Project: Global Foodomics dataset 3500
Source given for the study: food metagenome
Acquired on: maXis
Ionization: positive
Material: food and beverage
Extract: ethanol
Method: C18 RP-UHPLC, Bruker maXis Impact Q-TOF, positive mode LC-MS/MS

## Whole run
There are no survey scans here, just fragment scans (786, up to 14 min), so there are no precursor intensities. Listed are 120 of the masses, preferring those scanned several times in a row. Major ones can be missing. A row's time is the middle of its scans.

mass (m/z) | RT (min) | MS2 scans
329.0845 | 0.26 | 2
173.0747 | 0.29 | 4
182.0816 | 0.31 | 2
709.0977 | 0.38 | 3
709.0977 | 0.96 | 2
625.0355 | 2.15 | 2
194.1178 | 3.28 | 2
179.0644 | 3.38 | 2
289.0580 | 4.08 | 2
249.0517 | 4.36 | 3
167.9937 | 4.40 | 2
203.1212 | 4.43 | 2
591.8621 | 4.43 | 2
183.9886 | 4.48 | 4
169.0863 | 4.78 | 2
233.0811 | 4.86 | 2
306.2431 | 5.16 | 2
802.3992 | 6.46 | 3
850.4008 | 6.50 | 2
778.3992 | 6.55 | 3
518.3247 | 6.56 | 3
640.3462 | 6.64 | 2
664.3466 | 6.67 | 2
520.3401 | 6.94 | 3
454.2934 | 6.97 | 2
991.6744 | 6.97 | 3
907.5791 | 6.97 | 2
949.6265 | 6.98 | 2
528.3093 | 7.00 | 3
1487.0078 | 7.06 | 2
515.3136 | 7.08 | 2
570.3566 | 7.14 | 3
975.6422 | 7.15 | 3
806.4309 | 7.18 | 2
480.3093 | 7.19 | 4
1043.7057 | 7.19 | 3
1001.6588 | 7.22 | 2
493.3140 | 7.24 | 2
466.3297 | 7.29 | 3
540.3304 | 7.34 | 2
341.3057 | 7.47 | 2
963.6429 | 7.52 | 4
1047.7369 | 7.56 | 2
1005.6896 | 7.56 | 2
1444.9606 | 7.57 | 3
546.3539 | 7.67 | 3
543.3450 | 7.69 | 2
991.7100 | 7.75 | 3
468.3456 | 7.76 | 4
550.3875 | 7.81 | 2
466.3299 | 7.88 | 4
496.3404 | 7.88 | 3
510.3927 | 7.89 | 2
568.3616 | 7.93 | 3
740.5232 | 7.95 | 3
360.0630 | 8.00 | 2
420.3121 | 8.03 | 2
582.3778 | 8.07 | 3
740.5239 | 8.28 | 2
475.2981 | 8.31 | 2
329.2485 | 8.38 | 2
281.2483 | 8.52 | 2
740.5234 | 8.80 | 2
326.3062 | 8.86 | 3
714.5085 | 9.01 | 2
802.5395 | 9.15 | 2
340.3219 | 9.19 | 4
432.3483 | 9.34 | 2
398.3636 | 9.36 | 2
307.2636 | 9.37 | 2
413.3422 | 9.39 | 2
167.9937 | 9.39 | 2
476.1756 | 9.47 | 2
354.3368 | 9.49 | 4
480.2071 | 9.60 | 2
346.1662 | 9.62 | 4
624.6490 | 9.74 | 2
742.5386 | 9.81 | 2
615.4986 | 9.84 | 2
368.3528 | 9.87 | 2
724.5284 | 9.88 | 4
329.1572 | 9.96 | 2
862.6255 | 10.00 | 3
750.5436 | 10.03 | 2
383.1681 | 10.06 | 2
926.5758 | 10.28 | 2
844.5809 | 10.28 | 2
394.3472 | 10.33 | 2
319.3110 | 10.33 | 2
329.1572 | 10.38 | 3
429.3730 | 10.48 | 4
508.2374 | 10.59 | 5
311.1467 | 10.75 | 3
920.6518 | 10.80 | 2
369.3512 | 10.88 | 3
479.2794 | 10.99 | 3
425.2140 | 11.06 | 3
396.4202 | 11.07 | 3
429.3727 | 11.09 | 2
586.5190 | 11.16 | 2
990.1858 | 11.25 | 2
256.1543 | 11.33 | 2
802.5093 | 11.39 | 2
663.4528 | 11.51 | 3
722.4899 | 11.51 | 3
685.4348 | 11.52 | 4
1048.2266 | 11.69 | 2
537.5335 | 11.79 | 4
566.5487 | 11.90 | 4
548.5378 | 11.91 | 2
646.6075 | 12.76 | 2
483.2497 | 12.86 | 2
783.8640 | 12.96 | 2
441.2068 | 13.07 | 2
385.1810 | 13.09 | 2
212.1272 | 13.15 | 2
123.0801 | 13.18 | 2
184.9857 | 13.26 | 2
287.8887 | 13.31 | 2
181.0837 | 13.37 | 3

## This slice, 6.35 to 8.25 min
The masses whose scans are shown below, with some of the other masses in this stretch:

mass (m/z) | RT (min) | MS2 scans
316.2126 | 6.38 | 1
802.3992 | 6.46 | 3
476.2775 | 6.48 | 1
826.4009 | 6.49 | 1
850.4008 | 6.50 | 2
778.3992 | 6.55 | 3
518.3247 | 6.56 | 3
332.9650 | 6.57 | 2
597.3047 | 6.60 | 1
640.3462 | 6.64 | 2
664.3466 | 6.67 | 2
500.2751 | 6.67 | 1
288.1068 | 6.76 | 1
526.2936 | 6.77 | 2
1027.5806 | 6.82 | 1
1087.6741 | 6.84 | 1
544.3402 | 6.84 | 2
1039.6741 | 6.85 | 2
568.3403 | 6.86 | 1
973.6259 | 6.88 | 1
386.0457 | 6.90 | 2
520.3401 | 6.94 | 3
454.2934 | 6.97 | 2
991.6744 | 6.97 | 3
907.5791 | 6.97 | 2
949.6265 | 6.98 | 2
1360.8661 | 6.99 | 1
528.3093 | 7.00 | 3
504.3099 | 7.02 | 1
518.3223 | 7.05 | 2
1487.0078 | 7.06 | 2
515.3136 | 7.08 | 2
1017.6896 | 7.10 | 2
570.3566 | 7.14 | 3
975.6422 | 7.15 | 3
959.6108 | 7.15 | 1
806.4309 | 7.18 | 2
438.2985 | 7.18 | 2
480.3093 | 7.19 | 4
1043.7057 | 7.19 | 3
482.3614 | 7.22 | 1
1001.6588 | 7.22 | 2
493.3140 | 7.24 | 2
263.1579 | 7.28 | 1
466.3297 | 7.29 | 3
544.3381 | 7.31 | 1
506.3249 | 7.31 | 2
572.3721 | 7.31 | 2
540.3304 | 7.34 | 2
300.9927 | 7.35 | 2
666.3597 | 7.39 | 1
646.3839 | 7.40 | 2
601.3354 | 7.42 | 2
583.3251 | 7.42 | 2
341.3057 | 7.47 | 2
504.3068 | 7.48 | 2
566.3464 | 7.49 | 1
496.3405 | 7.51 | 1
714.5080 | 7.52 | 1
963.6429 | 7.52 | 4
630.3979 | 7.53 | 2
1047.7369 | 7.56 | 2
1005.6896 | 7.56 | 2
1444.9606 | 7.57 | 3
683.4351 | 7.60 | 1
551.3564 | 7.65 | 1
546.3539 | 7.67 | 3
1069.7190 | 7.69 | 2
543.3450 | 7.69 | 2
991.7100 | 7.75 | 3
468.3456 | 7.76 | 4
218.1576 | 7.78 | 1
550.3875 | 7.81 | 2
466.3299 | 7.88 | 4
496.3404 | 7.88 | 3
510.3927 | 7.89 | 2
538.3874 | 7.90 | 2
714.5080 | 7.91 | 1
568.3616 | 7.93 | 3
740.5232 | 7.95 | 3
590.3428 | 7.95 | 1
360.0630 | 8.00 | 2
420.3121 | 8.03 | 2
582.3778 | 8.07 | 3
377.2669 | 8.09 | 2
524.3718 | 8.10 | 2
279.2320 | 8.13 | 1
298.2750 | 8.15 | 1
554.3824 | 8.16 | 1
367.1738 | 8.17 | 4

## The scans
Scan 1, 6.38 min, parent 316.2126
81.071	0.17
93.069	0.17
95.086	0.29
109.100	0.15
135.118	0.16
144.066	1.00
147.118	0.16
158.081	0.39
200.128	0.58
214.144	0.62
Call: Best ion formula, uncertain: C16H30NO5+. (p = 0.70).
Peak formulas, by exact mass:
- 93.069 C7H9+
- 95.086 C7H11+
- 135.118 C10H15+ (C6H15NO5 lost)
- 144.066 C6H10NO3+ (C10H20O2 lost)
- 147.118 C11H15+
- 158.081 C7H12NO3+ (C9H18O2 lost)
- 200.128 C10H18NO3+ (C6H12O2 lost)
- 214.144 C11H20NO3+ (C5H10O2 lost)

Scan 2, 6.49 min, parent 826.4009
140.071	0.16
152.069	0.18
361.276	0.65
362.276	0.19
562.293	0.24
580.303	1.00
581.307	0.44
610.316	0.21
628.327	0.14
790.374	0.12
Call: Fragments with one fitting formula: 140.071 C7H10NO2+.

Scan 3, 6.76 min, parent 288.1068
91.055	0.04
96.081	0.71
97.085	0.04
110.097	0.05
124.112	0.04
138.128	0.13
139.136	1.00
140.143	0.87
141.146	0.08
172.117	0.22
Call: Fragments with one fitting formula: 96.081 C6H10N+. Candidate ion formulas, none certain: C16H18NO2S+ 0.09.

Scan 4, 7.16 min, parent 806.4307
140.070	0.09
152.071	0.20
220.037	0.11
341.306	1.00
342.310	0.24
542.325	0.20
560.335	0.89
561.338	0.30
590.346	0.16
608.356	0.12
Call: Fragments with one fitting formula: 152.071 C8H10NO2+.

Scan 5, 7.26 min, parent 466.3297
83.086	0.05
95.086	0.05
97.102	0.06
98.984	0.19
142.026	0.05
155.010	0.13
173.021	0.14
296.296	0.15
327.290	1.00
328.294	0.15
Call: Ion C23H49NO6P+, likely [M+H]+ of C23H48NO6P; structure open. (p = 0.99).
Peak formulas, by exact mass:
- 83.086 C6H11+
- 95.086 C7H11+
- 97.102 C7H13+
- 98.984 H4O4P+
- 142.026 C2H9NO4P+
- 155.010 C3H8O5P+
- 173.021 C3H10O6P+
- 296.296 C19H38NO+ (C4H11O5P lost)
- 327.290 C20H39O3+ (C3H10NO3P lost)

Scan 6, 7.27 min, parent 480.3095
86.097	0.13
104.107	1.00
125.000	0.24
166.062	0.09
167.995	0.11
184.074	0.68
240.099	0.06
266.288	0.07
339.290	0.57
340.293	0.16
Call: The ion is C23H47NO7P+. (p = 1.00). Class: Glycerophospholipids.
Peak formulas, by exact mass:
- 86.097 C5H12N+
- 104.107 C5H14NO+
- 125.000 C2H6O4P+
- 184.074 C5H15NO4P+
- 240.099 C8H19NO5P+
- 339.290 C21H39O3+ (C2H8NO4P lost)

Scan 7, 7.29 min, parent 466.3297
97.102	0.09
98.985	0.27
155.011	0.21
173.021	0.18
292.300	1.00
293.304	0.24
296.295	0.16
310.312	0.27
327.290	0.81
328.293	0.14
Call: Ion C23H49NO6P+, likely [M+H]+ of C23H48NO6P; structure open. (p = 0.99).
Peak formulas, by exact mass:
- 97.102 C7H13+
- 98.985 H4O4P+
- 155.011 C3H8O5P+
- 173.021 C3H10O6P+
- 292.300 C20H38N+
- 296.295 C19H38NO+ (C4H11O5P lost)
- 310.312 C20H40NO+ (C3H9O5P lost)
- 327.290 C20H39O3+ (C3H10NO3P lost)

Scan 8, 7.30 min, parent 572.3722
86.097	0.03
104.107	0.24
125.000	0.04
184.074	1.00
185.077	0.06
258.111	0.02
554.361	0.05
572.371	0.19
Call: Lipid: LPC 22:4 (C30H54NO7P, [M+H]+). The chain is known only by its carbons and double bonds.
Peak formulas, by exact mass:
- 104.107 C5H14NO+
- 125.000 C2H6O4P+
- 184.074 C5H15NO4P+
- 554.361 C30H53NO6P+ (H2O lost)
- 572.371 C30H55NO7P+ (precursor)

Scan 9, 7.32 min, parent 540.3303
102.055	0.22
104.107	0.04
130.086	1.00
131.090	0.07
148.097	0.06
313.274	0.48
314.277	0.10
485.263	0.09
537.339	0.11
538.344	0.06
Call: Candidate ion formulas, none certain: C25H51NO9P+ 0.56. Top candidate: [M+H]+ of C25H50NO9P. If C25H51NO9P+: assigned ions: 313.274 C19H37O3+, 148.097 C6H14NO3+, 130.086 C6H12NO2+, 102.055 C4H8NO2+.

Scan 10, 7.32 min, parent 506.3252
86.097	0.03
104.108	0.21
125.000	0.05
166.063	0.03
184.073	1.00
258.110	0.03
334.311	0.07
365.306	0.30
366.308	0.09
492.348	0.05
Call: The ion is C25H49NO7P+. (p = 0.99).
Peak formulas, by exact mass:
- 104.108 C5H14NO+
- 125.000 C2H6O4P+
- 184.073 C5H15NO4P+
- 334.311 C22H40NO+ (C3H9O6P lost)
- 365.306 C23H41O3+ (C2H8NO4P lost)

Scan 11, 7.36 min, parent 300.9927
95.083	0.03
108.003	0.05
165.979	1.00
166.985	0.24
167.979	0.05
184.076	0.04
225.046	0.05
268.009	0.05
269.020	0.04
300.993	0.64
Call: Ion C14H9N2S3+, likely [M+H]+ of C14H8N2S3; structure open. (p = 0.91).
Peak formulas, by exact mass:
- 165.979 C7H4NS2+ (C7H5NS lost)
- 166.985 C7H5NS2+•
- 300.993 C14H9N2S3+ (precursor)
Ranked candidates for C14H8N2S3 [M+H]+:
- 2-(1,3-benzothiazol-2-ylsulfanyl)-1,3-benzothiazole, c1ccc2sc(Sc3nc4ccccc4s3)nc2c1 (0.31)
- 1-isothiocyanato-4-(4-isothiocyanatophenyl)sulfanylbenzene, S=C=Nc1ccc(Sc2ccc(N=C=S)cc2)cc1 (0.06)
- something else (0.63)

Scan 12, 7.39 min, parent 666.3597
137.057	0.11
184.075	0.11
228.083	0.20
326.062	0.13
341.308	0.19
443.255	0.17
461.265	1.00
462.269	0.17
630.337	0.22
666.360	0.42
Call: Ion C29H58NNaO12P+, likely [M+Na]+ of C29H58NO12P; structure open. (p = 0.87).
Peak formulas, by exact mass:
- 137.057 C6H10NaO2+
- 326.062 C8H18NNaO9P+
- 341.308 C24H39N+•
- 443.255 C21H41NaO6P+
- 666.360 C29H58NNaO12P+ (precursor)
Ranked candidates for C29H58NO12P [M+Na]+:
- CCCCCCCCCCCCCCCCCC(=O)OCC(O)COP(=O)(O)OCCNCC1(O)OCC(O)C(O)C1O (0.43)
- CCCCCCCCCCCCCCCCCC(=O)OC(CO)COP(=O)(O)OCCNCC1(O)OCC(O)C(O)C1O (0.09)
- something else (0.48)

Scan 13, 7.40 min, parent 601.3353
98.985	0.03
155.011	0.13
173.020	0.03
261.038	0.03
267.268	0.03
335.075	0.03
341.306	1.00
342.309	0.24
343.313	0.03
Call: Probably LPI 18:0, C27H53O12P, as [M+H]+. (p = 0.78).
Peak formulas, by exact mass:
- 155.011 C3H8O5P+
- 341.306 C21H41O3+

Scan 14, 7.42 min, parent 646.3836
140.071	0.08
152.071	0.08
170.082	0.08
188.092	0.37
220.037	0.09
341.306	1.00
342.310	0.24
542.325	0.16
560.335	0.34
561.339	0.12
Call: Fragments with one fitting formula: 170.082 C8H12NO3+, 152.071 C8H10NO2+, 140.071 C7H10NO2+.

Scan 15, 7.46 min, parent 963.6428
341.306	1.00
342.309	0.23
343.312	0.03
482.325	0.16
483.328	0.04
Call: Best ion formula, uncertain: C46H97N2O14P2+. (p = 0.75).
Peak formulas, by exact mass:
- 341.306 C21H41O3+
- 482.325 C23H49NO7P+

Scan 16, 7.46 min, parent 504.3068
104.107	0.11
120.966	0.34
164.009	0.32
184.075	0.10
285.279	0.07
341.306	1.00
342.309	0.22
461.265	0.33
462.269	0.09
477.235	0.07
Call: Probably LPE 18:0, C23H48NO7P, as [M+Na]+. (p = 0.75).
Peak formulas, by exact mass:
- 104.107 C5H14NO+
- 164.009 C2H8NNaO4P+
- 285.279 C18H37O2+
- 341.306 C21H41O3+ (C2H7NNaO4P lost)
- 461.265 C21H43NaO7P+ (C2H5N lost)

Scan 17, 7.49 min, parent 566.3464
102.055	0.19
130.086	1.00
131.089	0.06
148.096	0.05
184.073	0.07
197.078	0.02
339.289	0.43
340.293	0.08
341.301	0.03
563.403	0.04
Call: Best ion formula, uncertain: C27H53NO9P+. (p = 0.78). Class: Glycerophospholipids.
Peak formulas, by exact mass:
- 102.055 C4H8NO2+
- 130.086 C6H12NO2+
- 148.096 C6H14NO3+
- 184.073 C5H15NO4P+
- 339.289 C21H39O3+
Ranked candidates for C27H52NO9P [M+H]+:
- CCCCCCCCC=CCCCCCCCC(=O)OCC(COCCC)OP(=O)(O)OCC(N)C(=O)O (0.34)
- something else (0.66)

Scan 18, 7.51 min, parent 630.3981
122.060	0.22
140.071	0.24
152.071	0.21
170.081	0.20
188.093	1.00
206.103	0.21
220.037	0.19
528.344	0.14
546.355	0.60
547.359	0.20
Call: Fragments with one fitting formula: 152.071 C8H10NO2+, 140.071 C7H10NO2+.

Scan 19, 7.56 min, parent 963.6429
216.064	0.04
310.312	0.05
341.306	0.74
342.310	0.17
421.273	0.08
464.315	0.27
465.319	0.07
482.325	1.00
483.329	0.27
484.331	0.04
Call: Elutes with scan 16, and the two masses fit one molecule, C23H48NO7P, as [M+Na]+ there and [2M+H]+ here. That would make the ion C46H97N2O14P2+.
Peak formulas, by exact mass:
- 310.312 C20H40NO+
- 341.306 C21H41O3+

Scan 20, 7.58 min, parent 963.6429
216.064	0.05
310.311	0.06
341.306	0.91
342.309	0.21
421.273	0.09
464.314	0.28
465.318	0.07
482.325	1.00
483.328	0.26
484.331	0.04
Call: Appears at about the same time as scan 16, and together they fit one molecule, C23H48NO7P, as [M+Na]+ there and [2M+H]+ here. That would make the ion C46H97N2O14P2+.
Peak formulas, by exact mass:
- 216.064 C5H15NO6P+
- 310.311 C20H40NO+
- 341.306 C21H41O3+
- 464.314 C23H47NO6P+
- 482.325 C23H49NO7P+

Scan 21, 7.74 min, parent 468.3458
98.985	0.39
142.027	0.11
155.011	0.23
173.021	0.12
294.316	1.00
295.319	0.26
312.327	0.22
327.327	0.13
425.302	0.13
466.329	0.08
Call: Probably LPE O-18:0, C23H50NO6P, as [M+H]+. (p = 0.83).
Peak formulas, by exact mass:
- 98.985 H4O4P+
- 142.027 C2H9NO4P+
- 155.011 C3H8O5P+
- 173.021 C3H10O6P+
- 294.316 C20H40N+
- 312.327 C20H42NO+ (C3H9O5P lost)
- 327.327 C21H43O2+ (C2H8NO4P lost)
- 425.302 C21H46O6P+ (C2H5N lost)

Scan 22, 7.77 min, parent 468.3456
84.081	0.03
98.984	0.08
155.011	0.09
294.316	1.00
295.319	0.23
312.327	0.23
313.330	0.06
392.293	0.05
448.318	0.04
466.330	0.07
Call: Probably LPE O-18:0, C23H50NO6P, as [M+H]+. (p = 0.89).
Peak formulas, by exact mass:
- 98.984 H4O4P+
- 155.011 C3H8O5P+
- 294.316 C20H40N+
- 312.327 C20H42NO+ (C3H9O5P lost)
- 392.293 C20H43NO4P+ (C3H8O2 lost)

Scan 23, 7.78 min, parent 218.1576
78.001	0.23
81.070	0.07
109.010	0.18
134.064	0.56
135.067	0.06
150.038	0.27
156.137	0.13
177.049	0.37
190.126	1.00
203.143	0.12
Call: Ion C11H24NOS+, likely [M+H]+ of C11H23NOS; structure open. (p = 0.88).
Peak formulas, by exact mass:
- 78.001 CH4NOS+ (C10H20 lost)
- 81.070 C6H9+
- 134.064 C5H12NOS+ (C6H12 lost)
- 190.126 C9H20NOS+ (C2H4 lost)
Ranked candidates for C11H23NOS [M+H]+:
- Butylate, CCSC(=O)N(CC(C)C)CC(C)C (0.32)
- something else (0.68)

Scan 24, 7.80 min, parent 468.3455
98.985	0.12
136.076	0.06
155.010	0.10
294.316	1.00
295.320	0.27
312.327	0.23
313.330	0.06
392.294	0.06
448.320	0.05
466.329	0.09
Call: Probably LPE O-18:0, C23H50NO6P, as [M+H]+. (p = 0.87).
Peak formulas, by exact mass:
- 98.985 H4O4P+
- 136.076 C8H10NO+
- 155.010 C3H8O5P+
- 294.316 C20H40N+
- 312.327 C20H42NO+ (C3H9O5P lost)
- 392.294 C20H43NO4P+ (C3H8O2 lost)

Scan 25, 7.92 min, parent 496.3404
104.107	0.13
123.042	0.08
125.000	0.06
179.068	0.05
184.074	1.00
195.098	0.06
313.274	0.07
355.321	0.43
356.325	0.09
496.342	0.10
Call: The ion is C24H51NO7P+. A better scan would help confirm this. (p = 0.97).
Peak formulas, by exact mass:
- 104.107 C5H14NO+
- 125.000 C2H6O4P+
- 184.074 C5H15NO4P+
- 313.274 C19H37O3+ (C5H14NO4P lost)
- 355.321 C22H43O3+ (C2H8NO4P lost)
- 496.342 C24H51NO7P+ (precursor)

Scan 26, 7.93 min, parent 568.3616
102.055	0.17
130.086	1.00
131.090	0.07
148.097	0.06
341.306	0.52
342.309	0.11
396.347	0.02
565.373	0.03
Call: Candidate ion formulas, none certain: C27H55NO9P+ 0.75. Top candidate: [M+H]+ of C27H54NO9P. If C27H55NO9P+: fragment formulas: 341.306 C21H41O3+, 148.097 C6H14NO3+, 130.086 C6H12NO2+, 102.055 C4H8NO2+.

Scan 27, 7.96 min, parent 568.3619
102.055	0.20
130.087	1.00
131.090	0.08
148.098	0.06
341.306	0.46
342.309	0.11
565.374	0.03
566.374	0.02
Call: Fragments with one fitting formula: 130.087 C6H12NO2+, 102.055 C4H8NO2+.

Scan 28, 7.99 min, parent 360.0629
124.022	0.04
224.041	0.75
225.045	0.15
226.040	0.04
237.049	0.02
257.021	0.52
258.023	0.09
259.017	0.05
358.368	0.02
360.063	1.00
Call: Best ion formula, uncertain: C20H14N3S2+. (p = 0.58).
Peak formulas, by exact mass:
- 124.022 C6H6NS+
- 224.041 C13H8N2S+•
- 257.021 C13H9N2S2+ (C7H5N lost)
- 360.063 C20H14N3S2+ (precursor)

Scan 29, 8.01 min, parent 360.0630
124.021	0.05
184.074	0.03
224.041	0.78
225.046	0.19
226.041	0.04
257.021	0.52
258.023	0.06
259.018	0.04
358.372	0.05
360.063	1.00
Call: Best ion formula, uncertain: C20H14N3S2+. (p = 0.58).
Peak formulas, by exact mass:
- 124.021 C6H6NS+
- 224.041 C13H8N2S+•
- 257.021 C13H9N2S2+ (C7H5N lost)
- 360.063 C20H14N3S2+ (precursor)

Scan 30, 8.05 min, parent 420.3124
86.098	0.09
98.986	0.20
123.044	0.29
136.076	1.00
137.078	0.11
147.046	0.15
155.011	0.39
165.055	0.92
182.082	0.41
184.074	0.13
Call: [M+H]+ of C25H41NO4; probably Tyr-C16:0, CCCCCCCCCCCCCCCC(=O)NC(Cc1ccc(O)cc1)C(=O)O or a near isomer. (p = 0.75).
Peak formulas, by exact mass:
- 136.076 C8H10NO+
- 165.055 C9H9O3+
- 182.082 C9H12NO3+

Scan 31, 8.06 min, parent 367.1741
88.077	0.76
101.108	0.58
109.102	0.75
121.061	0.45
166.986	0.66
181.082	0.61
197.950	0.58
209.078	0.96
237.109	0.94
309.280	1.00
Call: Fragments with one fitting formula: 109.102 C8H13+, 101.108 C5H13N2+.

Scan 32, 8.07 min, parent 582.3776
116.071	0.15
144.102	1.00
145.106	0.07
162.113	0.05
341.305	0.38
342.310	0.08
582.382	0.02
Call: Fragments with one fitting formula: 144.102 C7H14NO2+, 116.071 C5H10NO2+.

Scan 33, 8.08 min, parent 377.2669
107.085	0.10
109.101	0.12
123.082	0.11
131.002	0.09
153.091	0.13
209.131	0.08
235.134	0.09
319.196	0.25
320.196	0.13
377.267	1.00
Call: The ion is C21H38NaO4+. This ion alone may not settle the call.

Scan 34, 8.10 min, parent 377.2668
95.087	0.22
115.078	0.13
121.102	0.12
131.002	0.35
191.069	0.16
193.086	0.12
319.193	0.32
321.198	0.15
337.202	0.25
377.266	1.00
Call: The ion is C21H38NaO4+. This ion alone may not settle the call.

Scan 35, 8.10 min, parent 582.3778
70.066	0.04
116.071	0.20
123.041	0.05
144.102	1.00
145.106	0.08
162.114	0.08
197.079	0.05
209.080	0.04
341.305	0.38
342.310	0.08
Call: Fragments with one fitting formula: 144.102 C7H14NO2+, 116.071 C5H10NO2+.

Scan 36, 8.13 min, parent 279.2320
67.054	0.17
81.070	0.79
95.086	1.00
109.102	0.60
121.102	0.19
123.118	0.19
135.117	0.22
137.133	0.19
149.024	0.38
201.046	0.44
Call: Probably FA 18:3, C18H30O2, as [M+H]+. (p = 0.79).
Peak formulas, by exact mass:
- 67.054 C5H7+
- 81.070 C6H9+ (C12H22O2 lost)
- 95.086 C7H11+ (C11H20O2 lost)
- 121.102 C9H13+ (C9H18O2 lost)
- 123.118 C9H15+ (C9H16O2 lost)
- 135.117 C10H15+ (C8H16O2 lost)
- 137.133 C10H17+ (C8H14O2 lost)

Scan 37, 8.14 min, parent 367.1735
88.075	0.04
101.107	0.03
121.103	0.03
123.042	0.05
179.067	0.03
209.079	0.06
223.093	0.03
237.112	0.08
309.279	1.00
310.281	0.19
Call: Best ion formula, uncertain: C17H28NaO7+. This spectrum alone may not be enough to confirm it. Much of the strong signal is not assigned to this ion.

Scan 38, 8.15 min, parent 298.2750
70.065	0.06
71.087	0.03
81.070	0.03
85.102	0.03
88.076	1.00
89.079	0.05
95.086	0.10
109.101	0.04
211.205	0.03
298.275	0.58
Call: Ion C18H36NO2+, likely [M+H]+ of C18H35NO2; structure open. (p = 0.85).
Peak formulas, by exact mass:
- 70.065 C4H8N+
- 88.076 C4H10NO+
- 95.086 C7H11+
- 109.101 C8H13+ (C10H23NO2 lost)
- 298.275 C18H36NO2+ (precursor)
Ranked candidates for C18H35NO2 [M+H]+:
- 1-morpholin-4-yltetradecan-1-one, CCCCCCCCCCCCCC(=O)N1CCOCC1 (0.36)
- something else (0.64)

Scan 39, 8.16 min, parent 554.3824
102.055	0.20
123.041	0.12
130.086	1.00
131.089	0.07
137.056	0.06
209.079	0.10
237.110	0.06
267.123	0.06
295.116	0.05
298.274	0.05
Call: Fragments with one fitting formula: 130.086 C6H12NO2+, 102.055 C4H8NO2+.

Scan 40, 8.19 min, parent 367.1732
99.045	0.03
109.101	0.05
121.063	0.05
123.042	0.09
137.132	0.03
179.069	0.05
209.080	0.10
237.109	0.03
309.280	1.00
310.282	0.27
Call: Best ion formula, uncertain: C17H28NaO7+. This spectrum alone may not be enough to confirm it. Much of the strong signal is not assigned to this ion.

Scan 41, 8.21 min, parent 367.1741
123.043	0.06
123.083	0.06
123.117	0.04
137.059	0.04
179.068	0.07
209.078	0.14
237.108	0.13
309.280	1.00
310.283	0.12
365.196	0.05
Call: Best ion formula, uncertain: C17H28NaO7+. This spectrum alone may not be enough to confirm it. Much of the strong signal is not assigned to this ion.

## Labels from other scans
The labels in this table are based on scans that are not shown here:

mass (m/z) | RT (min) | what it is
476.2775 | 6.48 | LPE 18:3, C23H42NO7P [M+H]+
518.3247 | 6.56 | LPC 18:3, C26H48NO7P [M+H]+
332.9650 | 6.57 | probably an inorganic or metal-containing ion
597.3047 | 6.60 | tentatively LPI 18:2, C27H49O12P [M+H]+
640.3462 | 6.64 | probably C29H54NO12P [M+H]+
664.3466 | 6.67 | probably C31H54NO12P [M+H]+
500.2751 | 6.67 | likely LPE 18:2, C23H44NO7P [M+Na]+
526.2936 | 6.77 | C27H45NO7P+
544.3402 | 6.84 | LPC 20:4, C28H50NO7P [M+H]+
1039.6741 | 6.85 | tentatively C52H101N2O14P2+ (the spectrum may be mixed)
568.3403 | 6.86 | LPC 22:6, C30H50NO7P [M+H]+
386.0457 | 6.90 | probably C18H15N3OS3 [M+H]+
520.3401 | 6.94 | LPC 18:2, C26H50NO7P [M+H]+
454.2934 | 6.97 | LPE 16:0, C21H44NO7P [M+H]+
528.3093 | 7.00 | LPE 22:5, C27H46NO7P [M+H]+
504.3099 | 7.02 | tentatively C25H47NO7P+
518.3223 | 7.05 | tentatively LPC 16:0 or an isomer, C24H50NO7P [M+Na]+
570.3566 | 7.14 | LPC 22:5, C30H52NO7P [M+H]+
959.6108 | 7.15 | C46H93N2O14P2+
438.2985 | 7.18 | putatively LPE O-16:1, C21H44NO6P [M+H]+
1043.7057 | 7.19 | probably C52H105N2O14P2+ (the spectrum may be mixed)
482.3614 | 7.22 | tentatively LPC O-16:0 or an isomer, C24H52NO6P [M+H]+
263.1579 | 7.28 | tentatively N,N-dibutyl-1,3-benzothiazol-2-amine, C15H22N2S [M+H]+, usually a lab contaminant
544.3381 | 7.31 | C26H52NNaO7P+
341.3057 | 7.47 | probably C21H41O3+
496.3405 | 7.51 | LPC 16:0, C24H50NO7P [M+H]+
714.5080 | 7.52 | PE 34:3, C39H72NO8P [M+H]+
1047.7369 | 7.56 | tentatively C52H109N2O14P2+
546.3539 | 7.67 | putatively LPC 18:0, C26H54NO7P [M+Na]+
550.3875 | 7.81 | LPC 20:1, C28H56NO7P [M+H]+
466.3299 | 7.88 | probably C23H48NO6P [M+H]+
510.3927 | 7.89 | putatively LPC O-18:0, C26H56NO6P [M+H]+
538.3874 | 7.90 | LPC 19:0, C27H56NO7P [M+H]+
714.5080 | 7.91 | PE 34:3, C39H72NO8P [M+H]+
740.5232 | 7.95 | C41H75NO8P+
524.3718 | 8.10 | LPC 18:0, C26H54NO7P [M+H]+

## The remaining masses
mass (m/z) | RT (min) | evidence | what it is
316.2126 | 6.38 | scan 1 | tentatively C16H30NO5+
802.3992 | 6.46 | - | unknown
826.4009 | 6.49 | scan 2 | unknown
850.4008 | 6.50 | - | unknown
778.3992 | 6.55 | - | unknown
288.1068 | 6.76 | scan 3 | unknown
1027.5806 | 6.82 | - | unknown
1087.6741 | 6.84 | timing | probably [2M+H]+ of the molecule that gives 544.3402 (LPC 20:4)
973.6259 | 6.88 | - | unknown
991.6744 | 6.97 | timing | probably [2M+H]+ of the molecule that gives 518.3223 (tentatively LPC 16:0 or an isomer)
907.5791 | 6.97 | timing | probably [2M+H]+ of the molecule that gives 454.2934 (LPE 16:0)
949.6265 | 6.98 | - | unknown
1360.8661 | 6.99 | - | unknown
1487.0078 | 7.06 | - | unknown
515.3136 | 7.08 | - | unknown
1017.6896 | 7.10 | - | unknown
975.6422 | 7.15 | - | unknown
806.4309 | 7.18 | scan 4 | unknown
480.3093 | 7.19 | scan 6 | C23H47NO7P+
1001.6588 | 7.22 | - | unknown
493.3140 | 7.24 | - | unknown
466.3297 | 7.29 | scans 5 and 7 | probably C23H48NO6P [M+H]+
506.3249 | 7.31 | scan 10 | C25H49NO7P+
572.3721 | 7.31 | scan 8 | LPC 22:4, C30H54NO7P [M+H]+
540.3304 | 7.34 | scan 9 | unknown
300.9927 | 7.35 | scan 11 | probably C14H8N2S3 [M+H]+
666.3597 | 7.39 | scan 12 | probably C29H58NO12P [M+Na]+
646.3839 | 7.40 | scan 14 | unknown
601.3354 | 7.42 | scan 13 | likely LPI 18:0, C27H53O12P [M+H]+
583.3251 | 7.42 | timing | probably [M+H-H2O]+ of the molecule that gives 601.3354 (likely LPI 18:0)
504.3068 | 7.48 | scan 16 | likely LPE 18:0, C23H48NO7P [M+Na]+
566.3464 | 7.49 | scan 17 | tentatively C27H53NO9P+
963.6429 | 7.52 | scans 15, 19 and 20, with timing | probably [2M+H]+ of the molecule that gives 504.3068 (likely LPE 18:0)
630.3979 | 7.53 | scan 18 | unknown
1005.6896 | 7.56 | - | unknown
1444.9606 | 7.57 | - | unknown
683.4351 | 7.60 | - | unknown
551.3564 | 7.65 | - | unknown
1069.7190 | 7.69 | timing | probably [2M+Na]+ of the molecule that gives 546.3539 (putatively LPC 18:0)
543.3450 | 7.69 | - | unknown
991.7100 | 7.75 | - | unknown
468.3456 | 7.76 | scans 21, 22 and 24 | likely LPE O-18:0, C23H50NO6P [M+H]+
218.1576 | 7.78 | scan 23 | probably C11H23NOS [M+H]+
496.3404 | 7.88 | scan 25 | probably C24H51NO7P+
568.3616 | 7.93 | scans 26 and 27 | unknown
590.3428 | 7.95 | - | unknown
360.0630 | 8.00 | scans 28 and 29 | tentatively C20H14N3S2+
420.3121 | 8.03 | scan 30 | likely Tyr-C16:0 or an isomer, C25H41NO4 [M+H]+
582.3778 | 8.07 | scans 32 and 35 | unknown
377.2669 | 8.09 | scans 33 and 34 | probably C21H38NaO4+
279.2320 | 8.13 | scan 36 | likely FA 18:3, C18H30O2 [M+H]+
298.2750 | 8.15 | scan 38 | probably C18H35NO2 [M+H]+
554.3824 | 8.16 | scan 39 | unknown
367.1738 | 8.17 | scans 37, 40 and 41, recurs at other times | tentatively C17H28NaO7+ (the spectrum may be mixed) (perhaps background, or a peak's tail)

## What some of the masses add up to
- At 6.84 min, 2 masses probably come from one molecule, LPC 20:4 (C28H50NO7P): 544.3402 [M+H]+ and 1087.6741 [2M+H]+.
- At 6.97 min, 2 masses probably come from one molecule, LPE 16:0 (C21H44NO7P): 454.2934 [M+H]+ and 907.5791 [2M+H]+.
- At 7.05 min, 2 masses probably come from one molecule, tentatively LPC 16:0 or an isomer (C24H50NO7P): 518.3223 [M+Na]+ and 991.6744 [2M+H]+.
- At 7.42 min, 2 masses probably come from one molecule, likely LPI 18:0 (C27H53O12P): 601.3354 [M+H]+ and 583.3251 [M+H-H2O]+.
- At 7.48 min, 2 masses probably come from one molecule, likely LPE 18:0 (C23H48NO7P): 504.3068 [M+Na]+ and 963.6429 [2M+H]+.
- At 7.67 min, 2 masses probably come from one molecule, putatively LPC 18:0 (C26H54NO7P): 546.3539 [M+Na]+ and 1069.7190 [2M+Na]+.